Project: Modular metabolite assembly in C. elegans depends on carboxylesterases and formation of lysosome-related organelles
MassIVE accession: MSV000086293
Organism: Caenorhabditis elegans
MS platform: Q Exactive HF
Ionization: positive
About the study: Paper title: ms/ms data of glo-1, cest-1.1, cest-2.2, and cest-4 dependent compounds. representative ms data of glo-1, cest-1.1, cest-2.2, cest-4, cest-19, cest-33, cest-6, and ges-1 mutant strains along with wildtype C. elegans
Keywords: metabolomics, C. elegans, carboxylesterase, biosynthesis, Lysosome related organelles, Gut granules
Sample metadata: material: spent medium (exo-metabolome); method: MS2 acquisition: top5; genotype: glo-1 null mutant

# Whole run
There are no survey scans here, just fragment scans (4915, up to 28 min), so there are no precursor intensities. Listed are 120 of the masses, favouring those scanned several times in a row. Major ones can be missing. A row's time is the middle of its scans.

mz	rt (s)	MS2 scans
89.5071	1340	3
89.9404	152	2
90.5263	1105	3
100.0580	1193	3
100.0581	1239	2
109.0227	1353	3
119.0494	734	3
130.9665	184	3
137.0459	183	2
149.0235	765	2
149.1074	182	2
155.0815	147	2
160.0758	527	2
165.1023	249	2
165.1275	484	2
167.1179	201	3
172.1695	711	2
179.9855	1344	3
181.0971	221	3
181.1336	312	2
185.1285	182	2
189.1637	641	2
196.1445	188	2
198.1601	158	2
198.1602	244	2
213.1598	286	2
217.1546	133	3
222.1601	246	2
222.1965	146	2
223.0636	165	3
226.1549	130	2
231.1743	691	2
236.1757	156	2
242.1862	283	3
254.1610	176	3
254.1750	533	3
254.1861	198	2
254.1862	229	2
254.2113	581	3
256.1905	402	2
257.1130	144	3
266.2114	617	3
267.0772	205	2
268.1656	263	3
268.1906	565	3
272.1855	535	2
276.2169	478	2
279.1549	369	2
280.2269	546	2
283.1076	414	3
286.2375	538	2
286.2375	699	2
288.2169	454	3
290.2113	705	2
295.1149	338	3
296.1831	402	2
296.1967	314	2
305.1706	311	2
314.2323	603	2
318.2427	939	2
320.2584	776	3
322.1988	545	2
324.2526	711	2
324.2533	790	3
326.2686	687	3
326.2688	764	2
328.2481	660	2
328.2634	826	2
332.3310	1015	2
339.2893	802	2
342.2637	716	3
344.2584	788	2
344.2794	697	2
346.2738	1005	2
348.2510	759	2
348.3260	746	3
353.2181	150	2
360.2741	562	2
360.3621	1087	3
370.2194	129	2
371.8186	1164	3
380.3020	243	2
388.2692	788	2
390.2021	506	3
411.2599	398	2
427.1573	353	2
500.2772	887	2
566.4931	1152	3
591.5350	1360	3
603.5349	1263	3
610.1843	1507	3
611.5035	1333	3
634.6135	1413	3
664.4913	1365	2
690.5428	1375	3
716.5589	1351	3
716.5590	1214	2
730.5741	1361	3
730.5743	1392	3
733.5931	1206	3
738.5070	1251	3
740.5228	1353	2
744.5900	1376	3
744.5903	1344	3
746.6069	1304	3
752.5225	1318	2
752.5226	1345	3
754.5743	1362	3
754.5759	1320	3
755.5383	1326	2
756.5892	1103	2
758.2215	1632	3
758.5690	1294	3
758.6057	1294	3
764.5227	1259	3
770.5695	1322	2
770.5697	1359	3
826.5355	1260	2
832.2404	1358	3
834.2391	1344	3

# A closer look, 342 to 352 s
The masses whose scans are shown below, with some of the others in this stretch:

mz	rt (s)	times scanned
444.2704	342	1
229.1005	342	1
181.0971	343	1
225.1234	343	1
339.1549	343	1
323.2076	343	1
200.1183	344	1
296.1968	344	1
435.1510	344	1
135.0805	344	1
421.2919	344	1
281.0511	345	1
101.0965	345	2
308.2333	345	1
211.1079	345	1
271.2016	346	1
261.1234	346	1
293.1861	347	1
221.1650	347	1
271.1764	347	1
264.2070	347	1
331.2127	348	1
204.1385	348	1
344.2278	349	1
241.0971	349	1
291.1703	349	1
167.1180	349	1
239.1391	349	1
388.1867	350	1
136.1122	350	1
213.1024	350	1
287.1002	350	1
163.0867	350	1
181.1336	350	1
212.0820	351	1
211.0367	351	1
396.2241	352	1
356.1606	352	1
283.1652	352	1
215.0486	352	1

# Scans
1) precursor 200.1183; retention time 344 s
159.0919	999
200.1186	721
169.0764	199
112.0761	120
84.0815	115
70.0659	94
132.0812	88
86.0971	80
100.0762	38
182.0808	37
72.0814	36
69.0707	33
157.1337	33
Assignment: The ion is C12H14N3+. (p = 0.98).
Peak formulas, by exact mass:
- 70.0659: C4H8N+
- 84.0815: C5H10N+
- 132.0812: C9H10N+
- 159.0919: C10H11N2+
- 169.0764: C11H9N2+
- 200.1186: C12H14N3+ (precursor)

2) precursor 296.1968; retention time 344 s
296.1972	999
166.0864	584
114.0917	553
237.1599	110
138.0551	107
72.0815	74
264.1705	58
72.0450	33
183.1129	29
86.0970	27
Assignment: C15H26N3O3+; most likely C15H25N3O3 as [M+H]+. No structure assigned. (p = 0.95).
Peak formulas, by exact mass:
- 72.0450: C3H6NO+
- 72.0815: C4H10N+
- 86.0970: C5H12N+
- 114.0917: C6H12NO+
- 138.0551: C7H8NO2+
- 166.0864: C9H12NO2+
- 183.1129: C9H15N2O2+
- 237.1599: C13H21N2O2+
- 296.1972: C15H26N3O3+ (precursor)

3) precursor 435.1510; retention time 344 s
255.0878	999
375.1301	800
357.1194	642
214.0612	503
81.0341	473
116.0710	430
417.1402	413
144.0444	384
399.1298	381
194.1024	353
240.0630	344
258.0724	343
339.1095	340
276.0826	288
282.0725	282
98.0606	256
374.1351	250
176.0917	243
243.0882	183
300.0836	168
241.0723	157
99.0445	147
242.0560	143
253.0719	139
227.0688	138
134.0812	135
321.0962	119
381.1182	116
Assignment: Tentative composition C19H23N4O8+. (p = 0.66).
Ranked candidates for C19H22N4O8 [M+H]+:
- CC(=O)OCC(O)C(O)C(O)Cn1c2nc(=O)[nH]c(=O)c-2nc2cc(CO)c(C)cc21 (in silico) 0.05
- CC(=O)OC(C(O)CO)C(O)Cn1c2nc(=O)[nH]c(=O)c-2nc2cc(C)c(CO)cc21 (in silico) 0.05
- not listed 0.90
Peak formulas, by exact mass:
- 81.0341: C5H5O+
- 98.0606: C5H8NO+
- 99.0445: C5H7O2+
- 116.0710: C5H10NO2+
- 134.0812: C5H12NO3+
- 144.0444: C9H6NO+
- 176.0917: C7H14NO4+
- 194.1024: C7H16NO5+
- 214.0612: C11H8N3O2+
- 240.0630: C9H10N3O5+
- 253.0719: C12H13O6+
- 258.0724: C9H12N3O6+
- 282.0725: C11H12N3O6+
- 300.0836: C11H14N3O7+
- 321.0962: C14H15N3O6+•
- 374.1351: C18H20N3O6+
- 381.1182: C16H19N3O8+•

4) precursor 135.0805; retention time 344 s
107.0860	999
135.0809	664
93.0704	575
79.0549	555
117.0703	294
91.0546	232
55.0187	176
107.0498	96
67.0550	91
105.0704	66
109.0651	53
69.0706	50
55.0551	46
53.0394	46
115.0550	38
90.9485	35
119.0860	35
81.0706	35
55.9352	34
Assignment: The ion is C9H11O+. (p = 1.00).
Peak formulas, by exact mass:
- 53.0394: C4H5+
- 55.0187: C3H3O+
- 55.0551: C4H7+
- 67.0550: C5H7+
- 69.0706: C5H9+
- 79.0549: C6H7+
- 91.0546: C7H7+
- 93.0704: C7H9+
- 105.0704: C8H9+
- 107.0498: C7H7O+
- 107.0860: C8H11+
- 109.0651: C7H9O+
- 117.0703: C9H9+
- 135.0809: C9H11O+ (precursor)

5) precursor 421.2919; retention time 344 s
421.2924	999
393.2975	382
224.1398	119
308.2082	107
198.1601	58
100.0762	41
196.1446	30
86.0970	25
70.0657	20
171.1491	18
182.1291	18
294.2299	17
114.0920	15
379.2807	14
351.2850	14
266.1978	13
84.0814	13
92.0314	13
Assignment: Losses from the precursor: CO to 393.2975. By mass alone: 100.0762 C5H10NO+, 86.0970 C5H12N+, 70.0657 C4H8N+.

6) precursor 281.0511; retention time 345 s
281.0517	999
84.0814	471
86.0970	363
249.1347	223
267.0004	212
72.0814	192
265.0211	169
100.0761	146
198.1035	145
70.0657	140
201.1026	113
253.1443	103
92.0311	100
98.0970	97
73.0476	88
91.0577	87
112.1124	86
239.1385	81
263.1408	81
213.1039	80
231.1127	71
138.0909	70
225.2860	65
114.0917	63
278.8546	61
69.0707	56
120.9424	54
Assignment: Likely siloxane background ion. A better scan would help confirm this. (p = 0.93)

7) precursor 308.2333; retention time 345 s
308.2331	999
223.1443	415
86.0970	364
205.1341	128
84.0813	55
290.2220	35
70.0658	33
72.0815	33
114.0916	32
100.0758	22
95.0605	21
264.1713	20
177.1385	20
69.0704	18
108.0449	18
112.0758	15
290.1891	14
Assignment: The ion is C17H30N3O2+. (p = 0.97).
Peak formulas, by exact mass:
- 69.0704: C5H9+
- 70.0658: C4H8N+
- 72.0815: C4H10N+
- 84.0813: C5H10N+
- 86.0970: C5H12N+
- 95.0605: C5H7N2+
- 100.0758: C5H10NO+
- 108.0449: C6H6NO+
- 114.0916: C6H12NO+
- 177.1385: C11H17N2+
- 205.1341: C12H17N2O+
- 223.1443: C12H19N2O2+
- 264.1713: C14H22N3O2+
- 308.2331: C17H30N3O2+ (precursor)

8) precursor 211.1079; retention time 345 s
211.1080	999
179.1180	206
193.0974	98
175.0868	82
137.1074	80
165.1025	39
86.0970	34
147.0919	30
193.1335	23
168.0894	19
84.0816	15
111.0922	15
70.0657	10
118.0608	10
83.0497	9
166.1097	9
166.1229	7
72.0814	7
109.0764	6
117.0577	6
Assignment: The ion is C10H15N2O3+. (p = 0.94).
Peak formulas, by exact mass:
- 70.0657: C4H8N+
- 83.0497: C5H7O+
- 84.0816: C5H10N+
- 86.0970: C5H12N+
- 111.0922: C6H11N2+
- 137.1074: C8H13N2+
- 147.0919: C9H11N2+
- 165.1025: C9H13N2O+
- 175.0868: C10H11N2O+
- 193.0974: C10H13N2O2+
- 211.1080: C10H15N2O3+ (precursor)

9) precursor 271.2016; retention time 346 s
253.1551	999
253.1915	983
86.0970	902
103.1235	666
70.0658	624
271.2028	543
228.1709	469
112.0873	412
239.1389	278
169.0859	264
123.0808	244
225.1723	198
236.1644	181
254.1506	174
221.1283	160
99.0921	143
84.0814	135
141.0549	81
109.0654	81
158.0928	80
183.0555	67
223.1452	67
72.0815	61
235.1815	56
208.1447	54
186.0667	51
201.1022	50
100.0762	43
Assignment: Tentative composition C14H27N2O3+. (p = 0.59).
Peak formulas, by exact mass:
- 70.0658: C4H8N+
- 72.0815: C4H10N+
- 84.0814: C5H10N+
- 86.0970: C5H12N+
- 99.0921: C5H11N2+
- 100.0762: C5H10NO+
- 103.1235: C5H15N2+
- 109.0654: C7H9O+
- 123.0808: C8H11O+
- 141.0549: C7H9O3+
- 169.0859: C9H13O3+
- 223.1452: C12H19N2O2+
- 235.1815: C14H23N2O+
- 253.1915: C14H25N2O2+
- 271.2028: C14H27N2O3+ (precursor)

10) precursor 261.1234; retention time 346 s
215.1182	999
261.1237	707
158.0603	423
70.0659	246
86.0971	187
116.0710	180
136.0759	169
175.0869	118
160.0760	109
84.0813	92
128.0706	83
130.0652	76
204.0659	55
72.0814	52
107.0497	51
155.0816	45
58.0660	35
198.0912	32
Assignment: C14H17N2O3+; most likely C14H16N2O3 as [M+H]+. No structure assigned. (p = 0.84). Class: Carboxylic acids and derivatives.
Ranked candidates for C14H16N2O3 [M+H]+:
- CC1(C)NC(C(=O)O)CC12C(O)=Nc1ccccc12 (in silico) 0.13
- CCC1NC(C(=O)O)CC12C(=O)Nc1ccccc12 (in silico) 0.05
- not listed 0.82
Peak formulas, by exact mass:
- 70.0659: C4H8N+
- 72.0814: C4H10N+
- 84.0813: C5H10N+
- 86.0971: C5H12N+
- 107.0497: C7H7O+
- 116.0710: C5H10NO2+
- 128.0706: C6H10NO2+
- 130.0652: C9H8N+
- 136.0759: C8H10NO+
- 155.0816: C7H11N2O2+
- 158.0603: C10H8NO+
- 160.0760: C10H10NO+
- 175.0869: C10H11N2O+
- 204.0659: C11H10NO3+
- 215.1182: C13H15N2O+
- 261.1237: C14H17N2O3+ (precursor)

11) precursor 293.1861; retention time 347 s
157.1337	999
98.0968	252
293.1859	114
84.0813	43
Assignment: The ion is C16H25N2O3+. (p = 1.00).
Peak formulas, by exact mass:
- 84.0813: C5H10N+
- 98.0968: C6H12N+
- 157.1337: C8H17N2O+
- 293.1859: C16H25N2O3+ (precursor)

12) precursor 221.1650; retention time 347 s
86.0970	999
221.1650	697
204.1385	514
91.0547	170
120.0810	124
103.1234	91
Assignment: The ion is C13H21N2O+. (p = 1.00). Class: Benzene and substituted derivatives.
Peak formulas, by exact mass:
- 86.0970: C5H12N+
- 91.0547: C7H7+
- 103.1234: C5H15N2+
- 120.0810: C8H10N+
- 204.1385: C13H18NO+
- 221.1650: C13H21N2O+ (precursor)

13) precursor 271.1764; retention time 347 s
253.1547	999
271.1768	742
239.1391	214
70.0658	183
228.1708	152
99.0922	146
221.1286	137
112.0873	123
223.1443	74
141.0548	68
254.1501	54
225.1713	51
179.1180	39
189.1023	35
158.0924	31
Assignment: Losses from the precursor: HNCO to 228.1708. By mass alone: 112.0873 C5H10N3+, 99.0922 C5H11N2+, 70.0658 C4H8N+.

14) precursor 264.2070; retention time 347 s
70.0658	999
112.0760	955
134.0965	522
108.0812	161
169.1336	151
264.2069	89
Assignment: C15H26N3O+; most likely C15H25N3O as [M+H]+. No structure assigned. (p = 0.73).
Peak formulas, by exact mass:
- 70.0658: C4H8N+
- 108.0812: C7H10N+
- 112.0760: C6H10NO+
- 134.0965: C9H12N+
- 169.1336: C9H17N2O+
- 264.2069: C15H26N3O+ (precursor)

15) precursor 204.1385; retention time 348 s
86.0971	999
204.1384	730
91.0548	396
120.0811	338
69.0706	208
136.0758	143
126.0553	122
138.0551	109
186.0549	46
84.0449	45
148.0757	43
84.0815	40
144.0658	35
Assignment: The ion is C13H18NO+. (p = 0.99). Class: Benzene and substituted derivatives.
Peak formulas, by exact mass:
- 69.0706: C5H9+
- 84.0449: C4H6NO+
- 84.0815: C5H10N+
- 86.0971: C5H12N+
- 91.0548: C7H7+
- 120.0811: C8H10N+
- 136.0758: C8H10NO+
- 148.0757: C9H10NO+
- 204.1384: C13H18NO+ (precursor)

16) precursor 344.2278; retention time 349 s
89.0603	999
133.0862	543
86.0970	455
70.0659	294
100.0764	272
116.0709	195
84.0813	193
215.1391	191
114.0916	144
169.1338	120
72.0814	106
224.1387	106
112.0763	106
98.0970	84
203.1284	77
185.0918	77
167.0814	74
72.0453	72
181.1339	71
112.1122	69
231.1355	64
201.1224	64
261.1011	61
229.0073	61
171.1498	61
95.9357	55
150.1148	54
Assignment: Tentative composition C14H34NO8+. (p = 0.89).
Peak formulas, by exact mass:
- 89.0603: C4H9O2+
- 133.0862: C6H13O3+

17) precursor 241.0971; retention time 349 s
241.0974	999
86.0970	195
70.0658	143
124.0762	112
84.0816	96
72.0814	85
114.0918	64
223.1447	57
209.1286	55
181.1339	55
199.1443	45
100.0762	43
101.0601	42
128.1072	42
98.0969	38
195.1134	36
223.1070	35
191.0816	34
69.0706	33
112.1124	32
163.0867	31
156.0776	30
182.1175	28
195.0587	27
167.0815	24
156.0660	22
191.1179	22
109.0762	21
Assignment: Tentative composition C14H13N2O2+.

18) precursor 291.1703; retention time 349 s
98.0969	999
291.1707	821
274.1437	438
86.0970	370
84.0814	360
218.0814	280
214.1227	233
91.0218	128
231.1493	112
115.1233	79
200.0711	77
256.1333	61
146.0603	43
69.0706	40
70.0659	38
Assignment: The ion is C16H23N2O3+. (p = 0.98).
Peak formulas, by exact mass:
- 84.0814: C5H10N+
- 86.0970: C5H12N+
- 98.0969: C6H12N+
- 115.1233: C6H15N2+
- 146.0603: C9H8NO+
- 214.1227: C14H16NO+
- 218.0814: C12H12NO3+
- 231.1493: C14H19N2O+
- 256.1333: C16H18NO2+
- 291.1707: C16H23N2O3+ (precursor)

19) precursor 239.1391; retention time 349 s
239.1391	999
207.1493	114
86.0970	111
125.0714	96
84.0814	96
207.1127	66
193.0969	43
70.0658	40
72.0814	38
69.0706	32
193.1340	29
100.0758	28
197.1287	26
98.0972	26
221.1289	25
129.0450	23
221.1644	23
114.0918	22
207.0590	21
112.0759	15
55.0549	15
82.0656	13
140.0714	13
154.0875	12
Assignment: C12H19N2O3+; most likely C12H18N2O3 as [M+H]+. No structure assigned. (p = 0.70).
Ranked candidates for C12H18N2O3 [M+H]+:
- COc1ncccc1NC(=O)CCCCCO (in silico) 0.20
- not listed 0.80
Peak formulas, by exact mass:
- 55.0549: C4H7+
- 69.0706: C5H9+
- 70.0658: C4H8N+
- 72.0814: C4H10N+
- 82.0656: C5H8N+
- 84.0814: C5H10N+
- 86.0970: C5H12N+
- 98.0972: C6H12N+
- 100.0758: C5H10NO+
- 112.0759: C6H10NO+
- 114.0918: C6H12NO+
- 125.0714: C6H9N2O+
- 129.0450: C8H5N2+
- 140.0714: C7H10NO2+
- 154.0875: C8H12NO2+
- 193.1340: C11H17N2O+
- 197.1287: C10H17N2O2+
- 207.1127: C11H15N2O2+
- 221.1289: C12H17N2O2+
- 239.1391: C12H19N2O3+ (precursor)

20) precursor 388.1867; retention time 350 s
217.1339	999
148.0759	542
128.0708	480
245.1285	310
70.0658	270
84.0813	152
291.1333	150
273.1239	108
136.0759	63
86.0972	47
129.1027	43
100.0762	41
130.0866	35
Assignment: Tentative composition C20H26N3O5+. (p = 0.79). Class: Carboxylic acids and derivatives.
Peak formulas, by exact mass:
- 70.0658: C4H8N+
- 84.0813: C5H10N+
- 86.0972: C5H12N+
- 100.0762: C5H10NO+
- 128.0708: C6H10NO2+
- 129.1027: C6H13N2O+
- 136.0759: C8H10NO+
- 148.0759: C9H10NO+
- 217.1339: C13H17N2O+
- 245.1285: C14H17N2O2+
- 273.1239: C15H17N2O3+

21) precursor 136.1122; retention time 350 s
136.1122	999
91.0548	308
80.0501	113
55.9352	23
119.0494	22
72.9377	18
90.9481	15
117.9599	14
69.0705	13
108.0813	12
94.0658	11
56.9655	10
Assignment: The ion is C9H14N+. Possibly formed in the source. (p = 1.00).
Peak formulas, by exact mass:
- 69.0705: C5H9+
- 80.0501: C5H6N+
- 91.0548: C7H7+
- 108.0813: C7H10N+
- 136.1122: C9H14N+ (precursor)

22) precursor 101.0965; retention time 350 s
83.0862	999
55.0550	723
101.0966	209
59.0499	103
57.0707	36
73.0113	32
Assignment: C6H13O+; most likely C6H12O as [M+H]+. No structure assigned. (p = 0.74).
Peak formulas, by exact mass:
- 55.0550: C4H7+
- 59.0499: C3H7O+
- 83.0862: C6H11+
- 101.0966: C6H13O+ (precursor)

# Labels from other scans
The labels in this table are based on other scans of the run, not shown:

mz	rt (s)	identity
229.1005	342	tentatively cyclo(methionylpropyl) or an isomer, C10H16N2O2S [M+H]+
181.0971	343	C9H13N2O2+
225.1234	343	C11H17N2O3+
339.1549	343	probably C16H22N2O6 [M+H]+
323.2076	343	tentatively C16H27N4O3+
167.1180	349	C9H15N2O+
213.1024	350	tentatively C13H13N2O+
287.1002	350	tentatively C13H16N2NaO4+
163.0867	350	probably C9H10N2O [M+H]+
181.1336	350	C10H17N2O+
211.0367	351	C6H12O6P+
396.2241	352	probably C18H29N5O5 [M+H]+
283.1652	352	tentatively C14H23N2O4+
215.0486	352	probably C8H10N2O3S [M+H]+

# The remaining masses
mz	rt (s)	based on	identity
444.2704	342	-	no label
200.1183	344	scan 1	C12H14N3+
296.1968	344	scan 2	probably C15H25N3O3 [M+H]+
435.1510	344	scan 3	tentatively C19H23N4O8+
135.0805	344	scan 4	C9H11O+
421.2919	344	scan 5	no label
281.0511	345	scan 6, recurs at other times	probably a siloxane background ion (perhaps background, or a peak's tail)
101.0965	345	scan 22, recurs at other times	probably C6H12O [M+H]+ (perhaps background, or a peak's tail)
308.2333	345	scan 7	C17H30N3O2+
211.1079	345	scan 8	C10H15N2O3+
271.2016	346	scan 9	tentatively C14H27N2O3+
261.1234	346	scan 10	probably C14H16N2O3 [M+H]+
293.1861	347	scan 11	C16H25N2O3+
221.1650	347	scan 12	C13H21N2O+
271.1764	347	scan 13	no label
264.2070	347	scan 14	probably C15H25N3O [M+H]+
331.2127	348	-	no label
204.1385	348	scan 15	C13H18NO+
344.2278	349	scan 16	tentatively C14H34NO8+
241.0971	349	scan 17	tentatively C14H13N2O2+
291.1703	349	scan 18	C16H23N2O3+
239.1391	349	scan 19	probably C12H18N2O3 [M+H]+
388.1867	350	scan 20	tentatively C20H26N3O5+
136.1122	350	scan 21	C9H14N+
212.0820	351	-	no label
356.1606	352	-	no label